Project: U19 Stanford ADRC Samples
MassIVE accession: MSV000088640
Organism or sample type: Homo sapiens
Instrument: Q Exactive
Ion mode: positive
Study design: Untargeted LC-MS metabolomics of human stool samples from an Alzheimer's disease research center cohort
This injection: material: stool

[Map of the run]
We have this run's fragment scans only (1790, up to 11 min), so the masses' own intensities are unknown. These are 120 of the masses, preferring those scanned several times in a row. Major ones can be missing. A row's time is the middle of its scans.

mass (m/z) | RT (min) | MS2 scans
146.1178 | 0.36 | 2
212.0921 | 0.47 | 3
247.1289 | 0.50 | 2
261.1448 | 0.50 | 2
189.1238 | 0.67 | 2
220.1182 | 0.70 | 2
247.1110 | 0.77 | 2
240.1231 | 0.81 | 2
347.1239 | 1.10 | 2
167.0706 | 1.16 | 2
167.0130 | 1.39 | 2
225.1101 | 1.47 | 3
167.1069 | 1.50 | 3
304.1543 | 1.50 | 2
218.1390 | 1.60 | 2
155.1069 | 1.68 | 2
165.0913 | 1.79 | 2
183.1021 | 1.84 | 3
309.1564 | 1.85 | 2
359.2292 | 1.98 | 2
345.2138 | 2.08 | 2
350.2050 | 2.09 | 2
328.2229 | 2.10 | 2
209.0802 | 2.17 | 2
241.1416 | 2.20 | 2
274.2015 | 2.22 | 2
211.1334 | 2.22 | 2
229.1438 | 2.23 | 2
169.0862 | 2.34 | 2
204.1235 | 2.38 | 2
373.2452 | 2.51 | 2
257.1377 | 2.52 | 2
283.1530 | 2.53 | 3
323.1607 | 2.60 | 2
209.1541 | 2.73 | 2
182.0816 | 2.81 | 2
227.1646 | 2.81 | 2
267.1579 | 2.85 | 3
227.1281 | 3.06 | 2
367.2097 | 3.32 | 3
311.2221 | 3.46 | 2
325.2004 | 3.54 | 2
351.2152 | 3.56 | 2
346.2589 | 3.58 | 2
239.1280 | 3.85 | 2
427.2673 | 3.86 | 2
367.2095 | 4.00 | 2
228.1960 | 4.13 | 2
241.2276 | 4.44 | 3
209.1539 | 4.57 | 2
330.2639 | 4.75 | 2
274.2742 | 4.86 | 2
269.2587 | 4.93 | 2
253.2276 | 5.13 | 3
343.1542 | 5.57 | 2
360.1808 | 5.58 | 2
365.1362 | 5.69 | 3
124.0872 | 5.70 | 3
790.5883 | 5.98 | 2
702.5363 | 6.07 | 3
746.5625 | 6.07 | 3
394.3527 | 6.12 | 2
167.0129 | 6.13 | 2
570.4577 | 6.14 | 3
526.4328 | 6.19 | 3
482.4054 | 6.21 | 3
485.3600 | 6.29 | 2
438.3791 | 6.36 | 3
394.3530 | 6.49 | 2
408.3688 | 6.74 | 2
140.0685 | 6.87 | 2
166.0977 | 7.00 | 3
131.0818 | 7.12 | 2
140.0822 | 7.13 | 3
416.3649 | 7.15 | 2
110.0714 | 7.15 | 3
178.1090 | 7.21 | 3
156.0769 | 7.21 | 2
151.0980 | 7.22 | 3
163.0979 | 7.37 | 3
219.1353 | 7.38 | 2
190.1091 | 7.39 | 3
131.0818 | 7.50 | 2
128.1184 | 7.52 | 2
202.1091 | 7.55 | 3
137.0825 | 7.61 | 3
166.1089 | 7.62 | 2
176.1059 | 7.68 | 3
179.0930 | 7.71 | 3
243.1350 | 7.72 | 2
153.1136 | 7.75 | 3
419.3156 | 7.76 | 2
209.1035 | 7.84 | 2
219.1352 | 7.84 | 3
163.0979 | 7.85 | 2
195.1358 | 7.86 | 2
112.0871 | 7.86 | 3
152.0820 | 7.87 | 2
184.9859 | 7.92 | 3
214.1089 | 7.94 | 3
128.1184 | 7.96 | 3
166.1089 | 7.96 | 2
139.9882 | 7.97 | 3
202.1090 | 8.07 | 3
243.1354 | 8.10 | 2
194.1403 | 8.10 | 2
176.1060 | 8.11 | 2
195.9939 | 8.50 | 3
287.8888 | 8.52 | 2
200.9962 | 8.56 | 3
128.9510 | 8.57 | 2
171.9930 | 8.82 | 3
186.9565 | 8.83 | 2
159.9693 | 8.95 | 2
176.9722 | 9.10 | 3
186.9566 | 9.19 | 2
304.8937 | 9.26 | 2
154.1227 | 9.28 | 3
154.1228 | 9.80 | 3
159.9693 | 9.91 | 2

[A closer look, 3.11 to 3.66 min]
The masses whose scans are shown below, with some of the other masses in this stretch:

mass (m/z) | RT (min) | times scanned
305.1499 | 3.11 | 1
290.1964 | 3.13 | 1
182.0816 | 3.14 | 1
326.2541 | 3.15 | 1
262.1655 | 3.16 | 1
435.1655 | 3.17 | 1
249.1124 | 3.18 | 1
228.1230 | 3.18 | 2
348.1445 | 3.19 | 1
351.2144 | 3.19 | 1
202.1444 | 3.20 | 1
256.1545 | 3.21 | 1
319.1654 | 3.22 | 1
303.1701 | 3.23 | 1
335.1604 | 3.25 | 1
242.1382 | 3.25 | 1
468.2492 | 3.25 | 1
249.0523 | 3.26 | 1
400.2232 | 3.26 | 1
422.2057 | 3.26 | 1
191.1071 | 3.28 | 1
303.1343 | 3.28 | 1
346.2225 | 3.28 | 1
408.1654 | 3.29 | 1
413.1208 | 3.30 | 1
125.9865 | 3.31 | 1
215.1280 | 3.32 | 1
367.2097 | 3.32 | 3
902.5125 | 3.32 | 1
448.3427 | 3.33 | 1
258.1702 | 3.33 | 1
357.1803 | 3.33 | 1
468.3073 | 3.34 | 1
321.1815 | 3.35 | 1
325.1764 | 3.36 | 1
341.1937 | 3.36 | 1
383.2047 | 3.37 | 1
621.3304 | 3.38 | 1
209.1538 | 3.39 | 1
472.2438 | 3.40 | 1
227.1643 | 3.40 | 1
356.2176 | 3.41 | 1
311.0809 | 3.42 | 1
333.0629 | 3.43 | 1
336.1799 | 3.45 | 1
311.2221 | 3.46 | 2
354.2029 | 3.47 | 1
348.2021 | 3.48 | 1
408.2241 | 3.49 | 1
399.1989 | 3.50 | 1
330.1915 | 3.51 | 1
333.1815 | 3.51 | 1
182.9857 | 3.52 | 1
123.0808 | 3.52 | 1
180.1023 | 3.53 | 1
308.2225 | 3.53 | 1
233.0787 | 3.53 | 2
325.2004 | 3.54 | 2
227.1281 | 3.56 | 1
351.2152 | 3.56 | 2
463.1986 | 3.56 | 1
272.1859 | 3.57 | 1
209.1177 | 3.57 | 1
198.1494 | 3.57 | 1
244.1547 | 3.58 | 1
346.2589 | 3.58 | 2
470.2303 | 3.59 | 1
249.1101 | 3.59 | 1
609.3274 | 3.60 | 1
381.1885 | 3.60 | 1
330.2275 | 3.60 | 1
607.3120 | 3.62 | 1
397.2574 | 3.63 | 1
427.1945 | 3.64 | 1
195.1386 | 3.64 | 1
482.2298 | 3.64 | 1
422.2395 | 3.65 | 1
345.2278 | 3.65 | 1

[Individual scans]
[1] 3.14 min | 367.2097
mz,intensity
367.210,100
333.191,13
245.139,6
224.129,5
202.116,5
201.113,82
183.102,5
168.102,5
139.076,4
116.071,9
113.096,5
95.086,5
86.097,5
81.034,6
Ion formula probably C18H32NaO6+. A better scan would help confirm this.
Peak assignments: m/z 367.210 precursor; m/z 245.139 C12H21O5+; m/z 201.113 C10H17O4+; m/z 183.102 C10H15O3+; m/z 139.076 C8H11O2+; m/z 113.096 C7H13O+; m/z 95.086 C7H11+; m/z 81.034 C5H5O+

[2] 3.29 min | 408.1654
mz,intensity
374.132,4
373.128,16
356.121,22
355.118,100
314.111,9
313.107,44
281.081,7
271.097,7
Tentatively COc1cc(CCC(=O)O)cc(-c2cc(CCC(=O)O)cc(OC)c2O)c1O (C20H22O8, [M+NH4]+).
Peak assignments: m/z 373.128 C20H21O7+ (loss of H2O + NH3); m/z 355.118 C20H19O6+ (loss of 2 H2O + NH3); m/z 313.107 C18H17O5+; m/z 281.081 C17H13O4+; m/z 271.097 C16H15O4+
Ranked candidates for C20H22O8 [M+NH4]+: COc1cc(CCC(=O)O)cc(-c2cc(CCC(=O)O)cc(OC)c2O)c1O (0.64); something else (0.36)

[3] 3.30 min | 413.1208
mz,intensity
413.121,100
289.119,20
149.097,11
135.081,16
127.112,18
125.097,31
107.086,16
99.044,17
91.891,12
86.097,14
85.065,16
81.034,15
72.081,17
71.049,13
Elutes with scan 2, and the two masses fit one molecule, C20H22O8, as [M+NH4]+ there and [M+Na]+ here. From this scan alone: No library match. Ranked ion formulas (unconfirmed): C17H21N2O10+ 0.11. By mass alone: 149.097 C10H13O+, 135.081 C9H11O+, 127.112 C8H15O+, 125.097 C8H13O+, 107.086 C8H11+, 99.044 C5H7O2+, 86.097 C5H12N+, 85.065 C5H9O+, 81.034 C5H5O+, 72.081 C4H10N+, 71.049 C4H7O+. Possible markers: 86.097 (leucine or isoleucine immonium).

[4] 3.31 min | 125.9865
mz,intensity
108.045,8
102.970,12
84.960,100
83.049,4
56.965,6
Probably not a sample metabolite as such: calcium adduct ion, CaC3H4NO2+.

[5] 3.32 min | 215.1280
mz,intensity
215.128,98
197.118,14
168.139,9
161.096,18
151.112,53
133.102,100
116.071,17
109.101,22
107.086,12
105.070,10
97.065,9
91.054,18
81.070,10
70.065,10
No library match. No formula scored well. Neutral losses: H2O to 197.118, 3 H2O to 161.096, CH2O2 + H2O to 151.112. By mass alone: 151.112 C10H15O+, 109.101 C8H13+, 107.086 C8H11+, 97.065 C6H9O+, 81.070 C6H9+, 70.065 C4H8N+.

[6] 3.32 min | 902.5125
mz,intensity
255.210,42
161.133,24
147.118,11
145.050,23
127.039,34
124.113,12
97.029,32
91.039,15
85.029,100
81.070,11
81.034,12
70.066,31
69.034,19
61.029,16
Ion C45H76NO17+, likely [M+H]+ of C45H75NO17; structure open. Likely class: Steroids and steroid derivatives.
Peak assignments: m/z 255.210 C19H27+; m/z 161.133 C12H17+; m/z 147.118 C11H15+; m/z 145.050 C6H9O4+; m/z 127.039 C6H7O3+; m/z 124.113 C8H14N+; m/z 97.029 C5H5O2+; m/z 91.039 C3H7O3+; m/z 85.029 C4H5O2+; m/z 81.070 C6H9+; m/z 81.034 C5H5O+; m/z 70.066 C4H8N+; m/z 69.034 C4H5O+; m/z 61.029 C2H5O2+
Ranked candidates for C45H75NO17 [M+H]+: CC1CCC2(NC1)OC1CC3C4CCC5CC(OC6OC(CO)C(OC7OC(CO)C(O)C(O)C7OC7OC(CO)C(O)C(O)C7O)C(O)C6O)CCC5(C)C4CCC3(C)C1C2C (0.21); CC1CCC2(NC1)OC1CC3C4CCC5CC(OC6OC(CO)C(O)C(OC7OC(CO)C(O)C(O)C7O)C6OC6OC(CO)C(O)C(O)C6O)CCC5(C)C4CCC3(C)C1C2C (in silico) (0.05); CC1CCC2(NC1)OC1CC3C4CCC5(C)CCC(OC6OC(CO)C(OC7OC(CO)C(O)C(O)C7OC7OC(CO)C(O)C(O)C7O)C(O)C6O)CC5C4CCC3(C)C1C2C (0.03); something else (0.71)

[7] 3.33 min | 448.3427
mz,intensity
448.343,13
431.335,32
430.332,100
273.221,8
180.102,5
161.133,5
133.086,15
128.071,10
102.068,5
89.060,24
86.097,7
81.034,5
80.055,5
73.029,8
Ion formula C27H46NO4+; adduct and structure open.
Peak assignments: m/z 448.343 precursor; m/z 430.332 C27H44NO3+ (loss of H2O); m/z 273.221 C19H29O+; m/z 180.102 C10H14NO2+; m/z 161.133 C12H17+; m/z 128.071 C6H10NO2+; m/z 86.097 C5H12N+; m/z 81.034 C5H5O+; m/z 73.029 C3H5O2+

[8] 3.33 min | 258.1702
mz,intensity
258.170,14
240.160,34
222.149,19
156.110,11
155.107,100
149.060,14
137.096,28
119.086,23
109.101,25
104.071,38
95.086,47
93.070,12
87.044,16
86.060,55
Ion formula C13H24NO4+; adduct and structure open.
Peak assignments: m/z 258.170 precursor; m/z 240.160 C13H22NO3+ (loss of H2O); m/z 222.149 C13H20NO2+ (loss of 2 H2O); m/z 155.107 C9H15O2+; m/z 137.096 C9H13O+; m/z 119.086 C9H11+; m/z 109.101 C8H13+; m/z 104.071 C4H10NO2+; m/z 95.086 C7H11+; m/z 93.070 C7H9+; m/z 87.044 C4H7O2+; m/z 86.060 C4H8NO+

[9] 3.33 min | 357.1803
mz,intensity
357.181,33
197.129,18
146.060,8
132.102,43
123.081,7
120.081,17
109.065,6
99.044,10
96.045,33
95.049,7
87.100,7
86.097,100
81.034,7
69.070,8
Ion formula probably C20H25N2O4+.
Peak assignments: m/z 357.181 precursor; m/z 197.129 C10H17N2O2+; m/z 146.060 C9H8NO+; m/z 132.102 C6H14NO2+; m/z 123.081 C8H11O+; m/z 120.081 C8H10N+; m/z 109.065 C7H9O+; m/z 99.044 C5H7O2+; m/z 96.045 C5H6NO+; m/z 95.049 C6H7O+; m/z 86.097 C5H12N+; m/z 81.034 C5H5O+; m/z 69.070 C5H9+

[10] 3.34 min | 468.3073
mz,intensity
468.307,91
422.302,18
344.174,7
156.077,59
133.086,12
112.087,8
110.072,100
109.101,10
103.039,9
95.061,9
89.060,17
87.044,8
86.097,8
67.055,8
Ion C24H42N3O6+, likely [M+H]+ of C24H41N3O6; structure open.
Peak assignments: m/z 468.307 precursor; m/z 422.302 C23H40N3O4+ (loss of CH2O2); m/z 156.077 C6H10N3O2+; m/z 112.087 C5H10N3+; m/z 110.072 C5H8N3+; m/z 109.101 C8H13+; m/z 103.039 C4H7O3+; m/z 95.061 C5H7N2+; m/z 87.044 C4H7O2+; m/z 86.097 C5H12N+; m/z 67.055 C5H7+

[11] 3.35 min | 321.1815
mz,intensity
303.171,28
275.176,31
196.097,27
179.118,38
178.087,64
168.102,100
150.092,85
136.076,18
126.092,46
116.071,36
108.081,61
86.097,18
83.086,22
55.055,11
Ion formula C17H25N2O4+; adduct and structure open.
Peak assignments: m/z 303.171 C17H23N2O3+ (loss of H2O); m/z 275.176 C16H23N2O2+ (loss of CH2O2); m/z 196.097 C10H14NO3+; m/z 179.118 C10H15N2O+; m/z 178.087 C10H12NO2+; m/z 168.102 C9H14NO2+; m/z 150.092 C9H12NO+; m/z 136.076 C8H10NO+; m/z 126.092 C7H12NO+; m/z 116.071 C5H10NO2+; m/z 108.081 C7H10N+; m/z 86.097 C5H12N+; m/z 83.086 C6H11+; m/z 55.055 C4H7+

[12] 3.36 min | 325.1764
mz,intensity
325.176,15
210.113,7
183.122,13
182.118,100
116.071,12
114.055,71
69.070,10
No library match. Ranked ion formulas (unconfirmed): C16H25N2O5+ 0.86. Top candidate: [M+H]+ of C16H24N2O5. Assuming C16H25N2O5+: assigned ions: 210.113 C11H16NO3+, 182.118 C10H16NO2+, 116.071 C5H10NO2+, 114.055 C5H8NO2+, 69.070 C5H9+.

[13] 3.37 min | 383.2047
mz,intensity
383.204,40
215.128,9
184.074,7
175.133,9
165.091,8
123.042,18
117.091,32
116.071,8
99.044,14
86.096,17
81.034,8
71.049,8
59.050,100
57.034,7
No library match. No formula scored well. By mass alone: 117.091 C6H13O2+, 116.071 C5H10NO2+, 99.044 C5H7O2+, 86.096 C5H12N+, 81.034 C5H5O+, 71.049 C4H7O+, 59.050 C3H7O+, 57.034 C3H5O+.

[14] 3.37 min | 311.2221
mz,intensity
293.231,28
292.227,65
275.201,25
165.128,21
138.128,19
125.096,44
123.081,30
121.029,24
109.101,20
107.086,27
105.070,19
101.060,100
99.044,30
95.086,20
Ion formula C18H31O4+; adduct and structure open.
Peak assignments: m/z 275.201 C18H27O2+ (loss of 2 H2O); m/z 165.128 C11H17O+; m/z 125.096 C8H13O+; m/z 123.081 C8H11O+; m/z 121.029 C7H5O2+; m/z 109.101 C8H13+; m/z 107.086 C8H11+; m/z 105.070 C8H9+; m/z 101.060 C5H9O2+; m/z 99.044 C5H7O2+; m/z 95.086 C7H11+

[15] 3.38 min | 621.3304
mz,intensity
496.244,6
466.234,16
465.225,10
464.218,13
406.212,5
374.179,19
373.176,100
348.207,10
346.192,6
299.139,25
Ion formula probably C34H45N4O7+.
Peak assignments: m/z 496.244 C27H34N3O6+; m/z 466.234 C26H32N3O5+; m/z 464.218 C26H30N3O5+; m/z 406.212 C24H28N3O3+; m/z 373.176 C20H25N2O5+; m/z 348.207 C22H26N3O+; m/z 346.192 C22H24N3O+; m/z 299.139 C17H19N2O3+

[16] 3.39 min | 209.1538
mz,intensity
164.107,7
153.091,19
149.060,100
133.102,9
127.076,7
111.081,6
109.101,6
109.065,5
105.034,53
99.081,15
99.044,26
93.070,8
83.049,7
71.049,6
Ion C13H21O2+, likely [M+H]+ of C13H20O2; structure open.
Peak assignments: m/z 153.091 C9H13O2+ (loss of C4H8); m/z 133.102 C10H13+ (loss of C3H8O2); m/z 127.076 C7H11O2+ (loss of C6H10); m/z 111.081 C7H11O+ (loss of C6H10O); m/z 109.101 C8H13+; m/z 109.065 C7H9O+; m/z 105.034 C7H5O+; m/z 99.081 C6H11O+; m/z 99.044 C5H7O2+; m/z 93.070 C7H9+; m/z 83.049 C5H7O+; m/z 71.049 C4H7O+

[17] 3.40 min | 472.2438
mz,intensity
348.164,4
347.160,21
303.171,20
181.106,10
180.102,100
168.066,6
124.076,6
Ion C25H34N3O6+, likely [M+H]+ of C25H33N3O6; structure open. A better scan would help confirm this.
Peak assignments: m/z 347.160 C18H23N2O5+; m/z 303.171 C17H23N2O3+; m/z 180.102 C10H14NO2+; m/z 168.066 C8H10NO3+; m/z 124.076 C7H10NO+

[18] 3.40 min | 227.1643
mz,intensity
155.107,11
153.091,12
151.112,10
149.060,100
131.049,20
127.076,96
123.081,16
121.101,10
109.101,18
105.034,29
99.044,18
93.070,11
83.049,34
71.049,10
Ion C13H23O3+, likely [M+H]+ of C13H22O3; structure open.
Peak assignments: m/z 155.107 C9H15O2+ (loss of C4H8O); m/z 153.091 C9H13O2+ (loss of C4H10O); m/z 151.112 C10H15O+ (loss of C3H8O2); m/z 127.076 C7H11O2+; m/z 123.081 C8H11O+; m/z 121.101 C9H13+; m/z 109.101 C8H13+; m/z 105.034 C7H5O+; m/z 99.044 C5H7O2+; m/z 93.070 C7H9+; m/z 83.049 C5H7O+; m/z 71.049 C4H7O+

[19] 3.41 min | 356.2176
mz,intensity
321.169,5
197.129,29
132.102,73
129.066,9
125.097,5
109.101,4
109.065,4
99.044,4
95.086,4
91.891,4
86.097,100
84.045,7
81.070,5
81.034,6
Ion formula C17H30N3O5+; adduct and structure open.
Peak assignments: m/z 197.129 C10H17N2O2+; m/z 132.102 C6H14NO2+; m/z 129.066 C5H9N2O2+; m/z 125.097 C8H13O+; m/z 109.101 C8H13+; m/z 109.065 C7H9O+; m/z 99.044 C5H7O2+; m/z 95.086 C7H11+; m/z 86.097 C5H12N+; m/z 84.045 C4H6NO+; m/z 81.070 C6H9+; m/z 81.034 C5H5O+

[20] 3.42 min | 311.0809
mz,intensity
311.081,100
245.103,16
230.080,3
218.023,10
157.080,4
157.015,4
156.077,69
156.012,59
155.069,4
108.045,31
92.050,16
Level 2: Sulfadimethoxine | C12H14N4O4S | [M+H]+ | COc1cc(NS(=O)(=O)c2ccc(N)cc2)nc(OC)n1 The isomer Sulfadoxine (COc1ncnc(NS(=O)(=O)c2ccc(N)cc2)c1OC) fits about as well.
Peak assignments: m/z 311.081 precursor; m/z 245.103 C12H13N4O2+ (loss of H2O2S); m/z 218.023 C6H8N3O4S+ (loss of C6H7N); m/z 156.077 C6H10N3O2+; m/z 156.012 C6H6NO2S+; m/z 108.045 C6H6NO+; m/z 92.050 C6H6N+

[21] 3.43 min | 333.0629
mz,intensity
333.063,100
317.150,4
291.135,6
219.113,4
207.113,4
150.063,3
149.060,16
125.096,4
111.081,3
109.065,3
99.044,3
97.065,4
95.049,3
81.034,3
Appears at about the same time as scan 20, and the two masses fit one molecule, C12H14N4O4S, as [M+H]+ there and [M+Na]+ here. Tentatively Sulfadimethoxine, COc1cc(NS(=O)(=O)c2ccc(N)cc2)nc(OC)n1 (C12H14N4O4S, [M+Na]+). Likely class: Benzene and substituted derivatives. Another ion of the same compound would help confirm this.
Peak assignments: m/z 333.063 precursor; m/z 149.060 C9H9O2+; m/z 125.096 C8H13O+; m/z 111.081 C7H11O+; m/z 109.065 C7H9O+; m/z 99.044 C5H7O2+; m/z 97.065 C6H9O+; m/z 95.049 C6H7O+; m/z 81.034 C5H5O+

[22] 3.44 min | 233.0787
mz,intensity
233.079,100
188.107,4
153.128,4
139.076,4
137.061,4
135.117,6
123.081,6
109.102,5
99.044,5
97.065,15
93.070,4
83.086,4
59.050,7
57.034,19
[M+Na]+ of C11H14O4, probably Dimethyl carbate, COC(=O)C1C2C=CC(C2)C1C(=O)OC.
Peak assignments: m/z 233.079 precursor; m/z 139.076 C8H11O2+ (loss of C3H3NaO2); m/z 137.061 C8H9O2+ (loss of C3H5NaO2); m/z 123.081 C8H11O+; m/z 109.102 C8H13+; m/z 99.044 C5H7O2+; m/z 97.065 C6H9O+; m/z 93.070 C7H9+; m/z 83.086 C6H11+; m/z 59.050 C3H7O+; m/z 57.034 C3H5O+
Ranked candidates for C11H14O4 [M+Na]+: Dimethyl carbate, COC(=O)C1C2C=CC(C2)C1C(=O)OC (0.72); something else (0.28)

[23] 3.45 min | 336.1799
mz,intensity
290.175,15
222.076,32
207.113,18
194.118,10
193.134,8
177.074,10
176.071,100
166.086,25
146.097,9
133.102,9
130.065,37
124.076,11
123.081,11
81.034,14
Ion formula probably C18H26NO5+. A better scan would help confirm this.
Peak assignments: m/z 290.175 C17H24NO3+ (loss of CH2O2); m/z 222.076 C11H12NO4+; m/z 194.118 C11H16NO2+; m/z 176.071 C10H10NO2+; m/z 166.086 C9H12NO2+; m/z 146.097 C10H12N+; m/z 133.102 C10H13+; m/z 130.065 C9H8N+; m/z 124.076 C7H10NO+; m/z 123.081 C8H11O+; m/z 81.034 C5H5O+

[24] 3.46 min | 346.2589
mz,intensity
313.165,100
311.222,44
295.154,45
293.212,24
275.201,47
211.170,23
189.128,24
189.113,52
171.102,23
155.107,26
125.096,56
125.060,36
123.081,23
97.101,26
Ion C18H36NO5+, likely [M+NH4]+ of C18H32O5; structure open.
Peak assignments: m/z 311.222 C18H31O4+ (loss of H2O + NH3); m/z 293.212 C18H29O3+ (loss of 2 H2O + NH3); m/z 275.201 C18H27O2+; m/z 211.170 C13H23O2+; m/z 189.128 C13H17O+; m/z 189.113 C9H17O4+; m/z 171.102 C9H15O3+; m/z 155.107 C9H15O2+; m/z 125.096 C8H13O+; m/z 125.060 C7H9O2+; m/z 123.081 C8H11O+; m/z 97.101 C7H13+

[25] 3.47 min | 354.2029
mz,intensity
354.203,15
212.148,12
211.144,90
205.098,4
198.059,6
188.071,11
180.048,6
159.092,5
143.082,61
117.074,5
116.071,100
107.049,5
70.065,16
Ion formula probably C17H28N3O5+. This spectrum alone may not be enough to confirm it.
Peak assignments: m/z 354.203 precursor; m/z 211.144 C11H19N2O2+; m/z 205.098 C11H13N2O2+; m/z 188.071 C11H10NO2+; m/z 159.092 C10H11N2+; m/z 143.082 C6H11N2O2+; m/z 116.071 C5H10NO2+; m/z 107.049 C7H7O+; m/z 70.065 C4H8N+
Ranked candidates for C17H27N3O5 [M+H]+: O=C(O)CCCCCCCCCC(=O)NC(Cc1cnc[nH]1)C(=O)O (in silico) (0.11); something else (0.89)

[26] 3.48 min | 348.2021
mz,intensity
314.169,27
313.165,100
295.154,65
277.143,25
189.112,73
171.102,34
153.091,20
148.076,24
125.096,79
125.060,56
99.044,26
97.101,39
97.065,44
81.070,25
Ion formula C16H30NO7+; adduct and structure open.
Peak assignments: m/z 313.165 C16H25O6+ (loss of H2O + NH3); m/z 295.154 C16H23O5+ (loss of 2 H2O + NH3); m/z 277.143 C16H21O4+; m/z 189.112 C9H17O4+; m/z 171.102 C9H15O3+; m/z 153.091 C9H13O2+; m/z 125.096 C8H13O+; m/z 125.060 C7H9O2+; m/z 99.044 C5H7O2+; m/z 97.101 C7H13+; m/z 97.065 C6H9O+; m/z 81.070 C6H9+

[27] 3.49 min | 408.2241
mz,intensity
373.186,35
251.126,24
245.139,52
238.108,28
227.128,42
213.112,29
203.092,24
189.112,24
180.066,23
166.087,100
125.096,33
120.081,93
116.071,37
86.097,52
Ion formula probably C18H34NO9+. A better scan would help confirm this.
Peak assignments: m/z 373.186 C18H29O8+ (loss of H2O + NH3); m/z 245.139 C12H21O5+; m/z 227.128 C12H19O4+; m/z 213.112 C11H17O4+; m/z 203.092 C9H15O5+; m/z 189.112 C9H17O4+; m/z 180.066 C9H10NO3+; m/z 166.087 C9H12NO2+; m/z 125.096 C8H13O+

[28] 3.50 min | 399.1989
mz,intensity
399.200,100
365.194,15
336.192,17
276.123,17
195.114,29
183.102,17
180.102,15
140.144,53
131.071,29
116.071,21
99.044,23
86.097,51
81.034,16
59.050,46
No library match. No formula scored well. By mass alone: 140.144 C9H18N+, 131.071 C6H11O3+, 116.071 C5H10NO2+, 99.044 C5H7O2+, 86.097 C5H12N+, 81.034 C5H5O+, 59.050 C3H7O+. Possible markers: 86.097 (leucine or isoleucine immonium).

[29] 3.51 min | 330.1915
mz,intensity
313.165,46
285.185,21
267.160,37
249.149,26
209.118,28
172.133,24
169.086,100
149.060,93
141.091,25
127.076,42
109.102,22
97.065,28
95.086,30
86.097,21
Ion formula C16H28NO6+; adduct and structure open.
Peak assignments: m/z 313.165 C16H25O6+ (loss of NH3); m/z 267.160 C15H23O4+ (loss of CH5NO2); m/z 249.149 C15H21O3+; m/z 209.118 C12H17O3+; m/z 172.133 C9H18NO2+; m/z 169.086 C9H13O3+; m/z 149.060 C9H9O2+; m/z 141.091 C8H13O2+; m/z 127.076 C7H11O2+; m/z 109.102 C8H13+; m/z 97.065 C6H9O+; m/z 95.086 C7H11+

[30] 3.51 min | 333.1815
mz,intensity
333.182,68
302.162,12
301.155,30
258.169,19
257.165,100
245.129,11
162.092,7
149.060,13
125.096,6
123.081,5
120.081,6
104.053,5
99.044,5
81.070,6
Ion C18H25N2O4+, likely [M+H]+ of C18H24N2O4; structure open. A better scan would help confirm this.
Peak assignments: m/z 333.182 precursor; m/z 302.162 C17H22N2O3+•; m/z 301.155 C17H21N2O3+ (loss of CH4O); m/z 257.165 C16H21N2O+ (loss of C2H4O3); m/z 245.129 C14H17N2O2+ (loss of C4H8O2); m/z 162.092 C10H12NO+; m/z 149.060 C9H9O2+; m/z 125.096 C8H13O+; m/z 123.081 C8H11O+; m/z 120.081 C8H10N+; m/z 99.044 C5H7O2+; m/z 81.070 C6H9+

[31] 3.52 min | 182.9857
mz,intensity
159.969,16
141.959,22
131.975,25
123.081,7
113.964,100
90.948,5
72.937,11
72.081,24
Likely inorganic or metal-containing ion.

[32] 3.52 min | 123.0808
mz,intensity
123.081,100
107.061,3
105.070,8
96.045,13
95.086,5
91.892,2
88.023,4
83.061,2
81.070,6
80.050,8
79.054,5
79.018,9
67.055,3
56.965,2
Ion C8H11O+, likely [M+H]+ of C8H10O; structure open.

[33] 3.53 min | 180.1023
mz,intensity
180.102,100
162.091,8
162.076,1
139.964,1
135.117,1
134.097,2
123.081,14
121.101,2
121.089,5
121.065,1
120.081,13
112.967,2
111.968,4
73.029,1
Ion formula C10H14NO2+; adduct and structure open.
Peak assignments: m/z 180.102 precursor; m/z 162.091 C10H12NO+ (loss of H2O); m/z 134.097 C9H12N+ (loss of CH2O2); m/z 123.081 C8H11O+ (loss of C2H3NO); m/z 121.101 C9H13+ (loss of CHNO2); m/z 121.089 C8H11N+•; m/z 121.065 C8H9O+ (loss of C2H5NO); m/z 120.081 C8H10N+ (loss of C2H4O2); m/z 73.029 C3H5O2+

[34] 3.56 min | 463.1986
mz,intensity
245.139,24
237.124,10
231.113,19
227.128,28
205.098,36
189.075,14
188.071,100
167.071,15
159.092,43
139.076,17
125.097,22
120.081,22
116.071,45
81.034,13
Ion formula probably C25H27N4O5+.
Peak assignments: m/z 237.124 C12H17N2O3+; m/z 231.113 C13H15N2O2+; m/z 227.128 C12H19O4+; m/z 205.098 C11H13N2O2+; m/z 188.071 C11H10NO2+; m/z 167.071 C9H11O3+; m/z 159.092 C10H11N2+; m/z 139.076 C8H11O2+; m/z 125.097 C8H13O+; m/z 120.081 C8H10N+; m/z 116.071 C5H10NO2+; m/z 81.034 C5H5O+

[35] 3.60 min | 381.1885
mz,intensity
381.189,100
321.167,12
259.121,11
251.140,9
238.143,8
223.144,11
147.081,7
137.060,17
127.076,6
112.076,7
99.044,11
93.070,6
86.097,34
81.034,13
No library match. No formula scored well. Neutral losses: C2H4O2 to 321.167. By mass alone: 137.060 C8H9O2+, 127.076 C7H11O2+, 112.076 C6H10NO+, 99.044 C5H7O2+, 93.070 C7H9+, 86.097 C5H12N+, 81.034 C5H5O+. Possible markers: 86.097 (leucine or isoleucine immonium).

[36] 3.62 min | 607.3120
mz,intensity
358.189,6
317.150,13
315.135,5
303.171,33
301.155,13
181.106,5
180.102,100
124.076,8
Ion C33H43N4O7+, likely [M+H]+ of C33H42N4O7; structure open.
Peak assignments: m/z 317.150 C17H21N2O4+; m/z 315.135 C17H19N2O4+; m/z 303.171 C17H23N2O3+; m/z 301.155 C17H21N2O3+; m/z 180.102 C10H14NO2+; m/z 124.076 C7H10NO+

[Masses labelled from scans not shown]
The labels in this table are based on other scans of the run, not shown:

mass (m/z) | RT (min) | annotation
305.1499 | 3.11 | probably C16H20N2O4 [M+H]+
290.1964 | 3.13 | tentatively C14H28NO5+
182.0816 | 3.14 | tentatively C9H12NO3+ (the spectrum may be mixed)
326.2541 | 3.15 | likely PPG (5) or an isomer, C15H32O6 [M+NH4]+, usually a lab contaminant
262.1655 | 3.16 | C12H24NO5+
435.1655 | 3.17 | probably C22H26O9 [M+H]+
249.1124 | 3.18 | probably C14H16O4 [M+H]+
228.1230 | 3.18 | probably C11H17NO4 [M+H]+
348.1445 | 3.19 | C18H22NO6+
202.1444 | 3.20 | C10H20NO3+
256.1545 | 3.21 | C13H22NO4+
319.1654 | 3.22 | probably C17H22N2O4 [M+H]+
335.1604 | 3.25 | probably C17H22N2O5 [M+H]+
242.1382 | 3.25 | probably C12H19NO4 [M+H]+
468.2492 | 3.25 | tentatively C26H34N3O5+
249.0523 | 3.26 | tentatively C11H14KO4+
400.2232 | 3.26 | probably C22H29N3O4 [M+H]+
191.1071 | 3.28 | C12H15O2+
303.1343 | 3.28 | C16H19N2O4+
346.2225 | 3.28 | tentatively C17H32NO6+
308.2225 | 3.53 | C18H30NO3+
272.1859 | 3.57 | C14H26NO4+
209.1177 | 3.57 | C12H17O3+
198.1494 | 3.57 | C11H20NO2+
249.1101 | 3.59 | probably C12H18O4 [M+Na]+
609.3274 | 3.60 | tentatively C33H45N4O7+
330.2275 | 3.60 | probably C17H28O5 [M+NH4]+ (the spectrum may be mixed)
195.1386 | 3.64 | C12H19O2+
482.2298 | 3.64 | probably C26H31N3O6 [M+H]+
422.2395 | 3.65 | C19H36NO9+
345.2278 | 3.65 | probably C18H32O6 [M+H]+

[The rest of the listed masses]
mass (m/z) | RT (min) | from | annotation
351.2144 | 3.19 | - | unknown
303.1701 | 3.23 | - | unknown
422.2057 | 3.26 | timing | probably [M+Na]+ of the molecule that gives 400.2232 (C22H29N3O4)
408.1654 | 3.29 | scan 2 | tentatively COc1cc(CCC(=O)O)cc(-c2cc(CCC(=O)O)cc(OC)c2O)c1O, C20H22O8 [M+NH4]+
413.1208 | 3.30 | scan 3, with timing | probably [M+Na]+ of the molecule that gives 408.1654 (C20H22O8)
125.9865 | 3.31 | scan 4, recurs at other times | probably a calcium adduct ion (perhaps background, or a peak's tail)
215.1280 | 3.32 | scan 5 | unknown
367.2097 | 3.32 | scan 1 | tentatively C18H32NaO6+
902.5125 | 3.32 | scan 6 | probably C45H75NO17 [M+H]+
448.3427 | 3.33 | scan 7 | C27H46NO4+
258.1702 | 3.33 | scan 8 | C13H24NO4+
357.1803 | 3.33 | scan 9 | tentatively C20H25N2O4+
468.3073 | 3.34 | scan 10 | probably C24H41N3O6 [M+H]+
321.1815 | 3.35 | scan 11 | C17H25N2O4+
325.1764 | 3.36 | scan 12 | unknown
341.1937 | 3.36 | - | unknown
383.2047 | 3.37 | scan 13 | unknown
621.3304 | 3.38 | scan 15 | tentatively C34H45N4O7+
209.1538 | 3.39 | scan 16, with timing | probably [M+H-H2O]+ of the molecule that gives 227.1643 (C13H22O3)
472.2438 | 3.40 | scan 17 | probably C25H33N3O6 [M+H]+
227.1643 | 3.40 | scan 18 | probably C13H22O3 [M+H]+
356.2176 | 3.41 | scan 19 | C17H30N3O5+
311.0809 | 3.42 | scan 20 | putatively Sulfadimethoxine or an isomer, C12H14N4O4S [M+H]+, often an added standard
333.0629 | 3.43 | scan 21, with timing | probably [M+Na]+ of the molecule that gives 311.0809 (putatively Sulfadimethoxine or an isomer), often an added standard
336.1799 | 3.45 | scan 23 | tentatively C18H26NO5+
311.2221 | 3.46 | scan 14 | C18H31O4+
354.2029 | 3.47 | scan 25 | tentatively C17H28N3O5+
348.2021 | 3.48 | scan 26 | C16H30NO7+
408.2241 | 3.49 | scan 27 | tentatively C18H34NO9+
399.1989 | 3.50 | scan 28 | unknown
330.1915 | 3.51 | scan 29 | C16H28NO6+
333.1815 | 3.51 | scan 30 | probably C18H24N2O4 [M+H]+
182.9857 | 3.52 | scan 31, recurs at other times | probably an inorganic or metal-containing ion (perhaps background, or a peak's tail)
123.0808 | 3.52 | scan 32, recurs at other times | probably C8H10O [M+H]+ (perhaps background, or a peak's tail)
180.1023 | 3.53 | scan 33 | C10H14NO2+
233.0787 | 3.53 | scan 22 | likely Dimethyl carbate, C11H14O4 [M+Na]+
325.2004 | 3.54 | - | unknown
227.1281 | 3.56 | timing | probably [M+H]+ of the molecule that gives 249.1101 (C12H18O4)
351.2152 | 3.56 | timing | probably [M+Na]+ of the molecule that gives 346.2589 (C18H32O5)
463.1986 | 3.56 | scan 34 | tentatively C25H27N4O5+
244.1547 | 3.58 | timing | probably [M+NH4]+ of the molecule that gives 249.1101 (C12H18O4)
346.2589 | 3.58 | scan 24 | probably C18H32O5 [M+NH4]+
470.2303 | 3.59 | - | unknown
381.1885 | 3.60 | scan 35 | unknown
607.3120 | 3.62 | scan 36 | probably C33H42N4O7 [M+H]+
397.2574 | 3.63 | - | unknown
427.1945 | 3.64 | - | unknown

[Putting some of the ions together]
- At 3.26 min, 2 masses probably come from one molecule, C22H29N3O4: 400.2232 [M+H]+ and 422.2057 [M+Na]+.
- At 3.29 min, 2 masses probably come from one molecule, tentatively COc1cc(CCC(=O)O)cc(-c2cc(CCC(=O)O)cc(OC)c2O)c1O (C20H22O8): 408.1654 [M+NH4]+ and 413.1208 [M+Na]+.
- At 3.40 min, 2 masses probably come from one molecule, C13H22O3: 227.1643 [M+H]+ and 209.1538 [M+H-H2O]+.
- At 3.42 min, 2 masses probably come from one molecule, putatively Sulfadimethoxine or an isomer (C12H14N4O4S), often an added standard: 311.0809 [M+H]+ and 333.0629 [M+Na]+.
- At 3.58 min, 2 masses probably come from one molecule, C18H32O5: 346.2589 [M+NH4]+ and 351.2152 [M+Na]+.
- At 3.59 min, 3 masses probably come from one molecule, C12H18O4: 249.1101 [M+Na]+, 227.1281 [M+H]+ and 244.1547 [M+NH4]+.